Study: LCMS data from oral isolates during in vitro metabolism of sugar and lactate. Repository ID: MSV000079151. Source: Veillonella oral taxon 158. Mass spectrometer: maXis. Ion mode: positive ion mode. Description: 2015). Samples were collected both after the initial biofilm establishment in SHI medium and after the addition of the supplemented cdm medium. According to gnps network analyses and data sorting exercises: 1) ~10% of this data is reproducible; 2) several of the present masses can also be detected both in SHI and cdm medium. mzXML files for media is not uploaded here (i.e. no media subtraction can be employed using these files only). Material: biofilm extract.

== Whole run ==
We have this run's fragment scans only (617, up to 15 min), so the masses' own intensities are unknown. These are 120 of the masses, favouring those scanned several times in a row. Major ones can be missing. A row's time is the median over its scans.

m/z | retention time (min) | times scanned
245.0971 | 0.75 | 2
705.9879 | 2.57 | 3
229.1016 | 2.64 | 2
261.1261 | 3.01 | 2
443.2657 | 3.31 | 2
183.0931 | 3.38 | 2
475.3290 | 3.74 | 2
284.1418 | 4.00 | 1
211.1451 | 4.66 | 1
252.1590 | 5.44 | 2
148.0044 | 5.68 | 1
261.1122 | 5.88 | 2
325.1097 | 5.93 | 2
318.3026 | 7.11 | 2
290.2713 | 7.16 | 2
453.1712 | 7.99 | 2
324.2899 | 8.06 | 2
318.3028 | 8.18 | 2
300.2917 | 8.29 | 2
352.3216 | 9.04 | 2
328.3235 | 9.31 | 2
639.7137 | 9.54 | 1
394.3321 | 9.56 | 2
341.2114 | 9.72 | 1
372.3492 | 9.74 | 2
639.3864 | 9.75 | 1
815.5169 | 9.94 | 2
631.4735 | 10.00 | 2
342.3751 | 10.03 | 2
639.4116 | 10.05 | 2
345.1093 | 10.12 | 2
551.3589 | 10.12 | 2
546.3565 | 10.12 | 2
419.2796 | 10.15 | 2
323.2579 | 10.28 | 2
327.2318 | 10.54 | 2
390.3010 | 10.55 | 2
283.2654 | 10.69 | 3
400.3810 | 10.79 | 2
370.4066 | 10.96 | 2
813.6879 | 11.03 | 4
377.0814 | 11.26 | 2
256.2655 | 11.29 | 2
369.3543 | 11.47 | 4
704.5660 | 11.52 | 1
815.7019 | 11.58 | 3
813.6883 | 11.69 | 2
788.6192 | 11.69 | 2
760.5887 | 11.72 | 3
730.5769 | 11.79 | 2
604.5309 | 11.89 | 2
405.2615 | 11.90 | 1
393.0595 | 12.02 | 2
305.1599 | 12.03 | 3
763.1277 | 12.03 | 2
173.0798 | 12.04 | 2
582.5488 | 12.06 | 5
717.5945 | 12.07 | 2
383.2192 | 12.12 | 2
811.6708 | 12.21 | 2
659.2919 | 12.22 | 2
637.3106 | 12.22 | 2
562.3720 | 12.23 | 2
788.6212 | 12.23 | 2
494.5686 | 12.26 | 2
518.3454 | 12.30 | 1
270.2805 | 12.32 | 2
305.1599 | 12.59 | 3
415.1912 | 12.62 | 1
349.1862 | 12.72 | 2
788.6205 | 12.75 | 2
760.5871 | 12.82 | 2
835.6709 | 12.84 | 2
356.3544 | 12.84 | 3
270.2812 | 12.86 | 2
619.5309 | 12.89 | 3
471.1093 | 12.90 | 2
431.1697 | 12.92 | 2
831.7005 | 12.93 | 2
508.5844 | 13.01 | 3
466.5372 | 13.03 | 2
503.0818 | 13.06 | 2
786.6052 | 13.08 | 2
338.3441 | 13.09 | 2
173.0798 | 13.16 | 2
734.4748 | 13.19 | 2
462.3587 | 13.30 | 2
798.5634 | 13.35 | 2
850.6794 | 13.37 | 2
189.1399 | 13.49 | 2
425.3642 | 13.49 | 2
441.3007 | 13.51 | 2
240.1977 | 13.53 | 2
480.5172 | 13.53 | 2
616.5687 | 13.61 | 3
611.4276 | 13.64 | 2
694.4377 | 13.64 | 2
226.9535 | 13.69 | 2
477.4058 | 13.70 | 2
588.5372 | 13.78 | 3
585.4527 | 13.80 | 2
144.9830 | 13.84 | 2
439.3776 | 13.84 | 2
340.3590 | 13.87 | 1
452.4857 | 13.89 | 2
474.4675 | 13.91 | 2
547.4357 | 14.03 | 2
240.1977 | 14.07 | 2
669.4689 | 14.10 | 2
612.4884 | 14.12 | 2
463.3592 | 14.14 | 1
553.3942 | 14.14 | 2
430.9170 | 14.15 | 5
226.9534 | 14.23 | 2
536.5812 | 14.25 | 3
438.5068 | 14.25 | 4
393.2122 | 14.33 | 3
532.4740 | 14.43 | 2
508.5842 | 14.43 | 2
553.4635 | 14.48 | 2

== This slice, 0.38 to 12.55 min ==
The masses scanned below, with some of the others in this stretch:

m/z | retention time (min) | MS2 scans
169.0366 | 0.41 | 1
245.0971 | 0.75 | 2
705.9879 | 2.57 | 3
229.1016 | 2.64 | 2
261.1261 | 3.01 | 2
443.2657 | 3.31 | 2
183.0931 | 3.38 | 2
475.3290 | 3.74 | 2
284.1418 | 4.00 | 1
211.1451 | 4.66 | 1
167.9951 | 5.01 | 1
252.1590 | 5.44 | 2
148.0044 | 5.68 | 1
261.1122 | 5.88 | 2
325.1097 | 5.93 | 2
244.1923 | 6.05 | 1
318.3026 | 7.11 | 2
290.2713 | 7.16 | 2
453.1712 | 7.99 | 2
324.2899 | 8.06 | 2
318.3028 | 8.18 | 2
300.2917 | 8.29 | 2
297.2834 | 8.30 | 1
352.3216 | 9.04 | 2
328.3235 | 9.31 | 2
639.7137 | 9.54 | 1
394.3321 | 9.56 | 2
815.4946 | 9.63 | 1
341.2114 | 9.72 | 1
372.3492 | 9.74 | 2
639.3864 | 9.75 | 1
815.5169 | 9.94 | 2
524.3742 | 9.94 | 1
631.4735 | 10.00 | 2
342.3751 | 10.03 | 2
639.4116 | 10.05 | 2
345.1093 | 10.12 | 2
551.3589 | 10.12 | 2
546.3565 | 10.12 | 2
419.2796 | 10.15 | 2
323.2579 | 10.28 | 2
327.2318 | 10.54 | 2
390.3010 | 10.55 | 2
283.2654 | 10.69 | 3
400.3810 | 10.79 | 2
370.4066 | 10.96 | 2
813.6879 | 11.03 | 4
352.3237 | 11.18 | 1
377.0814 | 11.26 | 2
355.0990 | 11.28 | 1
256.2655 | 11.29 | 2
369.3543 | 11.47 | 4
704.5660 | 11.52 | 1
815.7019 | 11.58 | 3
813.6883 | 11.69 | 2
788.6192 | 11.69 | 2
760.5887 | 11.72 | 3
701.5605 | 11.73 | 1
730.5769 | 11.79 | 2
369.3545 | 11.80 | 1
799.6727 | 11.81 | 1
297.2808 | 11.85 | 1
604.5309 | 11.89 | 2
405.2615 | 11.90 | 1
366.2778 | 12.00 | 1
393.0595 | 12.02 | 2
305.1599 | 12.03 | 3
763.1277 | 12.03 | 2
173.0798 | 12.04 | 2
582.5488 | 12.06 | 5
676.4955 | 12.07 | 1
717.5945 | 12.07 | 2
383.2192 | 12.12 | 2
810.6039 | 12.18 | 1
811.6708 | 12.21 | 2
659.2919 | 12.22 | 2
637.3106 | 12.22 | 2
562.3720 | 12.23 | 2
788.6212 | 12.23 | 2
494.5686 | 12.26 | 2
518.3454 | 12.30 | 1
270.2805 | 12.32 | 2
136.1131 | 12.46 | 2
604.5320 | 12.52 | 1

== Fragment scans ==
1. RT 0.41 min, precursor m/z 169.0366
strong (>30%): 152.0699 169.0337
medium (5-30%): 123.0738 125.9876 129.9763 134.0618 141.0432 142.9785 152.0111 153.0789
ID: Best ion formula, uncertain: C5H5N4O3+. Some main peaks are unassigned, so the spectrum may be mixed.

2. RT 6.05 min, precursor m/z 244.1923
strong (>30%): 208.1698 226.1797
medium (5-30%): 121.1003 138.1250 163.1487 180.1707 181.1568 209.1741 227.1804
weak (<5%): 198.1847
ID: Likely formula C13H25NO3 ([M+H]+, ion C13H26NO3+).
Peaks:
m/z 226.1797 C13H24NO2+
m/z 208.1698 C13H22NO+
m/z 198.1847 C12H24NO+
m/z 181.1568 C12H21O+
m/z 163.1487 C12H19+
m/z 121.1003 C9H13+

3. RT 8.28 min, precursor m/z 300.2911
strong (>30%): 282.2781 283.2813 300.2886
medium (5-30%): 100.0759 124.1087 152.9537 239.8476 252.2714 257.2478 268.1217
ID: The ion is C18H38NO2+.
Peaks:
m/z 300.2886 precursor
m/z 282.2781 C18H36NO+
m/z 257.2478 C16H33O2+
m/z 100.0759 C5H10NO+

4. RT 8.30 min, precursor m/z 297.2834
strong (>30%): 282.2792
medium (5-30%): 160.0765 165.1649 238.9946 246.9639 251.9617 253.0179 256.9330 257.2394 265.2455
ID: Small ions: 165.1649 C12H21+. No formula scored well. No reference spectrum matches.

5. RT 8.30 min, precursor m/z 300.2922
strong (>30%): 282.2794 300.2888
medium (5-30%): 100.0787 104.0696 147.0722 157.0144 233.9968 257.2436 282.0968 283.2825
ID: Likely formula C18H37NO2 ([M+H]+, ion C18H38NO2+).
Peaks:
m/z 300.2888 precursor
m/z 282.2794 C18H36NO+
m/z 104.0696 C4H10NO2+

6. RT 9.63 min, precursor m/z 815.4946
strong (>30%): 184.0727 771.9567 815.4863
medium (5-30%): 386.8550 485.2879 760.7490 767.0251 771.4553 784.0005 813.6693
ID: No formula scored well. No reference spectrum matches.

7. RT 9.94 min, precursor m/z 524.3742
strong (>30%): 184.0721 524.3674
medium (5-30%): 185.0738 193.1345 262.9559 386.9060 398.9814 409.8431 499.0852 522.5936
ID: The ion is C26H55NO7P+. Class: Glycerophospholipids.
Peaks:
m/z 524.3674 precursor
m/z 184.0721 C5H15NO4P+

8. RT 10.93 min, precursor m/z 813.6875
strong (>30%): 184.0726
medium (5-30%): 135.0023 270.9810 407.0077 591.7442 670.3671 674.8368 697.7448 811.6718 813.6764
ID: SM 42:2;O2, C47H93N2O6P, [M+H]+; sphingomyelin by its class-specific fragments. Sum composition; the individual chains are not resolved.
Peaks:
m/z 813.6764 precursor
m/z 184.0726 C5H15NO4P+

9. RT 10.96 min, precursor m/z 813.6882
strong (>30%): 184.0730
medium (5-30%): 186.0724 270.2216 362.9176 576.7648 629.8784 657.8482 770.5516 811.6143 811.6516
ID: [M+H]+ of SM 42:2;O2, C47H93N2O6P (rule-based lipid annotation).
Peaks:
m/z 270.2216 C19H28N+
m/z 184.0730 C5H15NO4P+

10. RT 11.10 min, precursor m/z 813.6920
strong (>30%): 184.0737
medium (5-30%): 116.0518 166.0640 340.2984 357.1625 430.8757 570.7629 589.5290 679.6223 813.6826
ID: Fragments are those of a sphingomyelin. Mass fits SM 42:2;O2, C47H93N2O6P, as [M+H]+. Sum composition; the individual chains are not resolved.
Peaks:
m/z 813.6826 precursor
m/z 340.2984 C24H38N+

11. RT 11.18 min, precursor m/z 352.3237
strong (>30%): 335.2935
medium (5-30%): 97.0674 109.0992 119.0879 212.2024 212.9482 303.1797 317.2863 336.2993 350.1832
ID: The ion is C22H42NO2+.
Peaks:
m/z 335.2935 C22H39O2+
m/z 317.2863 C22H37O+
m/z 212.2024 C13H26NO+
m/z 109.0992 C8H13+

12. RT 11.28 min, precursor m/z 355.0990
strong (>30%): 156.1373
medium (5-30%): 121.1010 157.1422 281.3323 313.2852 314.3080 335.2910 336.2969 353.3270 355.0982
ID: No formula scored well. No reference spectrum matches.

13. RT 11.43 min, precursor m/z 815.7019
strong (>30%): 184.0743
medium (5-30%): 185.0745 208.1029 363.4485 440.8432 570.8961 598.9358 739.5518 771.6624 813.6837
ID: sphingomyelin; SM 42:1;O2; C47H95N2O6P; [M+H]+.
Peaks:
m/z 771.6624 C46H92O6P+

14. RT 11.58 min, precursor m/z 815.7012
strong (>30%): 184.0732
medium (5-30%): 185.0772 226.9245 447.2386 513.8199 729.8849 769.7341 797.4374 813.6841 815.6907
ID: sphingomyelin; SM 42:1;O2; C47H95N2O6P; [M+H]+.

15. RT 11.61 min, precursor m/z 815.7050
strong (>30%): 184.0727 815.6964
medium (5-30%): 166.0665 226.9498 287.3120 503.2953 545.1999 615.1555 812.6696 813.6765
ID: Fragments are those of a sphingomyelin. Mass fits SM 42:1;O2, C47H95N2O6P, as [M+H]+.
Peaks:
m/z 815.6964 precursor
m/z 184.0727 C5H15NO4P+
m/z 166.0665 C12H8N+

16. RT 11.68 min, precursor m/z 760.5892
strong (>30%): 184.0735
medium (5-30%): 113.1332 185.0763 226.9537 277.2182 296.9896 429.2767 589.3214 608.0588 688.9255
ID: Level 3: PC 34:1 | C42H82NO8P | [M+H]+. Sum composition; the individual chains are not resolved.
Peaks:
m/z 429.2767 C23H42O5P+
m/z 277.2182 C18H29O2+
m/z 113.1332 C8H17+

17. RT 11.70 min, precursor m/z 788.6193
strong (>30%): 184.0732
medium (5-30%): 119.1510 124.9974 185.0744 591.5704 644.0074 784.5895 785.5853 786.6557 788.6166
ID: [M+H]+ of PC 36:1, C44H86NO8P (rule-based lipid annotation).
Peaks:
m/z 788.6166 precursor
m/z 591.5704 C39H75O3+

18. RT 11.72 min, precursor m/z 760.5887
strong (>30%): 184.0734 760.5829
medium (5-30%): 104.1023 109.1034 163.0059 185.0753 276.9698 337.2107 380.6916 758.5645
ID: [M+H]+ of PC 34:1, C42H82NO8P (rule-based lipid annotation).

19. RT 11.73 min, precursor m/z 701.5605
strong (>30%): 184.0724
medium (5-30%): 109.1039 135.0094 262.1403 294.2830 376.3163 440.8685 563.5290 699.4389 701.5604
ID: SM 34:2;O2, C39H77N2O6P, [M+H]+; sphingomyelin by its class-specific fragments.
Peaks:
m/z 701.5604 precursor
m/z 184.0724 C5H15NO4P+

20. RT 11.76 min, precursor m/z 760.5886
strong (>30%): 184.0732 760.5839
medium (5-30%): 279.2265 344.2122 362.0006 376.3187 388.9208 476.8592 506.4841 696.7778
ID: The ion is C42H83NO8P+. Class: Glycerophospholipids.
Peaks:
m/z 760.5839 precursor
m/z 376.3187 C24H42NO2+

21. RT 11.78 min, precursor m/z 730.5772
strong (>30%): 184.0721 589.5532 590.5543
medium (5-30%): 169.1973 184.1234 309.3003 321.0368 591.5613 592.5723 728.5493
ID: Best ion formula, uncertain: C41H81NO7P+. Class: Glycerophospholipids.
Peaks:
m/z 589.5532 C39H73O3+
m/z 184.0721 C5H15NO4P+

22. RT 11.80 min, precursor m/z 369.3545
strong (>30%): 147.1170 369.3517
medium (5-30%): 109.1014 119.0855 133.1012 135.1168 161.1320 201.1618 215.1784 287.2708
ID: The ion is C27H45+. Class: Steroids and steroid derivatives.
Peaks:
m/z 369.3517 precursor
m/z 287.2708 C21H35+
m/z 215.1784 C16H23+
m/z 201.1618 C15H21+
m/z 161.1320 C12H17+
m/z 147.1170 C11H15+
m/z 135.1168 C10H15+
m/z 133.1012 C10H13+
m/z 119.0855 C9H11+
m/z 109.1014 C8H13+

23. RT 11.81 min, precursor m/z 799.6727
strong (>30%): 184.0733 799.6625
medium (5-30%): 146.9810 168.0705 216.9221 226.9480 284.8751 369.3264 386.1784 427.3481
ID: Best ion formula, uncertain: C46H92N2O6P+.

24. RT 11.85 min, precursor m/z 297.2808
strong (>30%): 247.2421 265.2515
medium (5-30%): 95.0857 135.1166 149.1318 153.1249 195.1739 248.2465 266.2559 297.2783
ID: The ion is C19H37O2+. Class: Fatty Acyls.
Peaks:
m/z 297.2783 precursor
m/z 265.2515 C18H33O+
m/z 247.2421 C18H31+
m/z 195.1739 C13H23O+
m/z 149.1318 C11H17+
m/z 135.1166 C10H15+
m/z 95.0857 C7H11+

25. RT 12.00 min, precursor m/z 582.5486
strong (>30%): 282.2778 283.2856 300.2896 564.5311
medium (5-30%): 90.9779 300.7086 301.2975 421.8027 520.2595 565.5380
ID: The ion is C36H72NO4+. Class: Sphingolipids.
Peaks:
m/z 564.5311 C36H70NO3+
m/z 300.2896 C18H38NO2+
m/z 282.2778 C18H36NO+

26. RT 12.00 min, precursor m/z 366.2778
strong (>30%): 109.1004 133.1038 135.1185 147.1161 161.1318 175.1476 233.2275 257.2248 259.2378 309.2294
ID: No formula scored well. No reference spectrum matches.

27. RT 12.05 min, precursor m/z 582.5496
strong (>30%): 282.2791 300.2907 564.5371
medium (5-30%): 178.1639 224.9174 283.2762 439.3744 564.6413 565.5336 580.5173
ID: The ion is C36H72NO4+. Class: Sphingolipids.
Peaks:
m/z 564.5371 C36H70NO3+
m/z 439.3744 C27H51O4+
m/z 300.2907 C18H38NO2+
m/z 282.2791 C18H36NO+

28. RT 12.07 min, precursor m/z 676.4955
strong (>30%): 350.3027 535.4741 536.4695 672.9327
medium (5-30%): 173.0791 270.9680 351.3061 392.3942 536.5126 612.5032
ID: Level 3: PE 31:1 | C36H70NO8P | [M+H]+.
Peaks:
m/z 536.4695 C33H62NO4+
m/z 535.4741 C34H63O4+
m/z 350.3027 C22H40NO2+
m/z 173.0791 C8H13O4+

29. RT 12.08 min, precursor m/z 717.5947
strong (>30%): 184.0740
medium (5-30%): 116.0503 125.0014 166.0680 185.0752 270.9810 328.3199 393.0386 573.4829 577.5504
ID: Fragments are those of a sphingomyelin. Mass fits SM 35:1;O2, C40H81N2O6P, as [M+H]+.
Peaks:
m/z 328.3199 C20H42NO2+
m/z 125.0014 C2H6O4P+
m/z 116.0503 C8H6N+

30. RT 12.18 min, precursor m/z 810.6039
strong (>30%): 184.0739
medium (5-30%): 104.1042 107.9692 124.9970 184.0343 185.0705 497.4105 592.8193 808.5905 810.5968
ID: Level 3: PC 38:4 | C46H84NO8P | [M+H]+.
Peaks:
m/z 810.5968 precursor
m/z 497.4105 C30H58O3P+

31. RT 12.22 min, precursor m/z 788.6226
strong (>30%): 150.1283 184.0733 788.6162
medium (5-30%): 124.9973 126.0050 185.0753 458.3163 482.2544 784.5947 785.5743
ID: Fragments are those of a phosphatidylcholine. Mass fits PC 36:1, C44H86NO8P, as [M+H]+. Only the total of carbons and double bonds is known.
Peaks:
m/z 788.6162 precursor
m/z 150.1283 C10H16N+

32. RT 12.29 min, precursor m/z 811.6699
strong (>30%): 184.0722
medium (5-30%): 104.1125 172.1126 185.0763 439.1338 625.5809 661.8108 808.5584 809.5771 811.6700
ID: SM 42:3;O2, C47H91N2O6P, [M+H]+; sphingomyelin by its class-specific fragments. Only the total of carbons and double bonds is known.
Peaks:
m/z 811.6700 precursor
m/z 184.0722 C5H15NO4P+
m/z 172.1126 C12H14N+

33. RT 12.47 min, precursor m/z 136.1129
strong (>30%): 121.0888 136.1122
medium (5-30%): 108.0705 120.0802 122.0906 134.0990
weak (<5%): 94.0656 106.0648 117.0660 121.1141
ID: The ion is C9H14N+. Class: Pyridines and derivatives.
Peaks:
m/z 136.1122 precursor
m/z 120.0802 C8H10N+
m/z 106.0648 C7H8N+
m/z 94.0656 C6H8N+

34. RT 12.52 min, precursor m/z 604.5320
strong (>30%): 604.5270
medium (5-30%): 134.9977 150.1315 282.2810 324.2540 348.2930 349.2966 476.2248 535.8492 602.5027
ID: A weak lead: Cer 38:4;O3, C38H69NO4, [M+H]+.

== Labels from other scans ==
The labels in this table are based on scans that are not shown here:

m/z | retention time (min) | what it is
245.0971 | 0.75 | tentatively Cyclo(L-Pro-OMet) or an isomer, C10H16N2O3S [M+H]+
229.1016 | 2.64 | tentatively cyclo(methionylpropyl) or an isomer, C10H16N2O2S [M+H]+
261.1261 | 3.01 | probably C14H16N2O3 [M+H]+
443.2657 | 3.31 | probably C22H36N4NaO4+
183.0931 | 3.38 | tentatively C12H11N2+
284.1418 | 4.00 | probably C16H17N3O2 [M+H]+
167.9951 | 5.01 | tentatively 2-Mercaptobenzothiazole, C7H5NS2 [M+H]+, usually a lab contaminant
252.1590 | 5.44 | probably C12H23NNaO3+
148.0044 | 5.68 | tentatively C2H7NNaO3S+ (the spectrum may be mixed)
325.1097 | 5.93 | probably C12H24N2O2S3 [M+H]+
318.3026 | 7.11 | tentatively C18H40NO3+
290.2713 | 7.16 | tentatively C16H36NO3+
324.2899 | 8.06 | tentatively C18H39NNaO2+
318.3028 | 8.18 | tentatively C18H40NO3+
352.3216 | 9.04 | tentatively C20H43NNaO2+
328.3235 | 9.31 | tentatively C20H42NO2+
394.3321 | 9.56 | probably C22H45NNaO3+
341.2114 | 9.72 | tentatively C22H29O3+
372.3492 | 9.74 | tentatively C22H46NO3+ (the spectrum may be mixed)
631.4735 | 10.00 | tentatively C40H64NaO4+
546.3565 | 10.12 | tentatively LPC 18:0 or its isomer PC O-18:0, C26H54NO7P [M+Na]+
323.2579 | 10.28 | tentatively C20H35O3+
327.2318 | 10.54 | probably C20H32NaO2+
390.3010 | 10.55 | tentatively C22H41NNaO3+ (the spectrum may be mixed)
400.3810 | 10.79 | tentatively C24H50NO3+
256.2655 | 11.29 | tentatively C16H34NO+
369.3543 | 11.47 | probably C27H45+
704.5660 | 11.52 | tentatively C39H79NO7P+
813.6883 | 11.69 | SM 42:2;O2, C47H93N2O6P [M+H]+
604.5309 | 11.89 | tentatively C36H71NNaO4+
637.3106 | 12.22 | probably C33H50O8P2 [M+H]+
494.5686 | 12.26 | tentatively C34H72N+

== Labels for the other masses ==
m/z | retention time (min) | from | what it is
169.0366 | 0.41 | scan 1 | tentatively C5H5N4O3+ (the spectrum may be mixed)
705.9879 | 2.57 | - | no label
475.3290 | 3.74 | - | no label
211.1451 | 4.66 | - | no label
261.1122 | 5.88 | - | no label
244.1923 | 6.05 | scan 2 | probably C13H25NO3 [M+H]+
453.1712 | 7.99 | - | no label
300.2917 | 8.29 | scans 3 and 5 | probably C18H37NO2 [M+H]+
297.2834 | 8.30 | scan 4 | no label
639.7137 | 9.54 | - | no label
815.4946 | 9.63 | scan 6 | no label
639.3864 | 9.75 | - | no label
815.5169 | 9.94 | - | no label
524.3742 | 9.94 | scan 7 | C26H55NO7P+
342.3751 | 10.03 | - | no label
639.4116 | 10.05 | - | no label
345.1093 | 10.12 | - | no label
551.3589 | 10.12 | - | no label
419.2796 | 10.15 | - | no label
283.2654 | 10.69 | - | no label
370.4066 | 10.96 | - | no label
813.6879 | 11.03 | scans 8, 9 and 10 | SM 42:2;O2, C47H93N2O6P [M+H]+
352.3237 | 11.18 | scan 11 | C22H42NO2+
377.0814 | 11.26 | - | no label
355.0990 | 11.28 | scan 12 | no label
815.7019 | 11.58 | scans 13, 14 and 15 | SM 42:1;O2, C47H95N2O6P [M+H]+
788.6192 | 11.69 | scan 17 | PC 36:1, C44H86NO8P [M+H]+
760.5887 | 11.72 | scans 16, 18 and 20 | PC 34:1, C42H82NO8P [M+H]+
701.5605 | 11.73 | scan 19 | SM 34:2;O2, C39H77N2O6P [M+H]+
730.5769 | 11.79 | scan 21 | tentatively C41H81NO7P+
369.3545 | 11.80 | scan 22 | C27H45+
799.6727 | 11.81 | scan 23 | tentatively C46H92N2O6P+
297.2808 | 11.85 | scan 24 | C19H37O2+
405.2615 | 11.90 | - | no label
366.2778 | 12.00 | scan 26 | no label
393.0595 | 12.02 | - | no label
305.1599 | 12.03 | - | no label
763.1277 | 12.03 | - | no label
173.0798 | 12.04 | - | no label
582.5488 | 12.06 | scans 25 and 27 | C36H72NO4+
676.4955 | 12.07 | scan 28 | PE 31:1, C36H70NO8P [M+H]+
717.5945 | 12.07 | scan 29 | SM 35:1;O2, C40H81N2O6P [M+H]+
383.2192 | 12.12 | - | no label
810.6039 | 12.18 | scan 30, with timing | PC 38:4, C46H84NO8P [M+H]+, though it may just be [M+Na]+ of the molecule that gives 788.6212 (PC 36:1)
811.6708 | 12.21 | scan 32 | SM 42:3;O2, C47H91N2O6P [M+H]+
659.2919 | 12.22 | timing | probably [M+Na]+ of the molecule that gives 637.3106 (C33H50O8P2)
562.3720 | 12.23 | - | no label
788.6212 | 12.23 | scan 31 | PC 36:1, C44H86NO8P [M+H]+
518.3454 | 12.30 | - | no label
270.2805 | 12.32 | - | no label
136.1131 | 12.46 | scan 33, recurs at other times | C9H14N+ (perhaps background, or a peak's tail)
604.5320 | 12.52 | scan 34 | tentatively Cer 38:4;O3, C38H69NO4 [M+H]+

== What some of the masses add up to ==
- At 12.22 min, 2 masses probably come from one molecule, C33H50O8P2: 637.3106 [M+H]+ and 659.2919 [M+Na]+.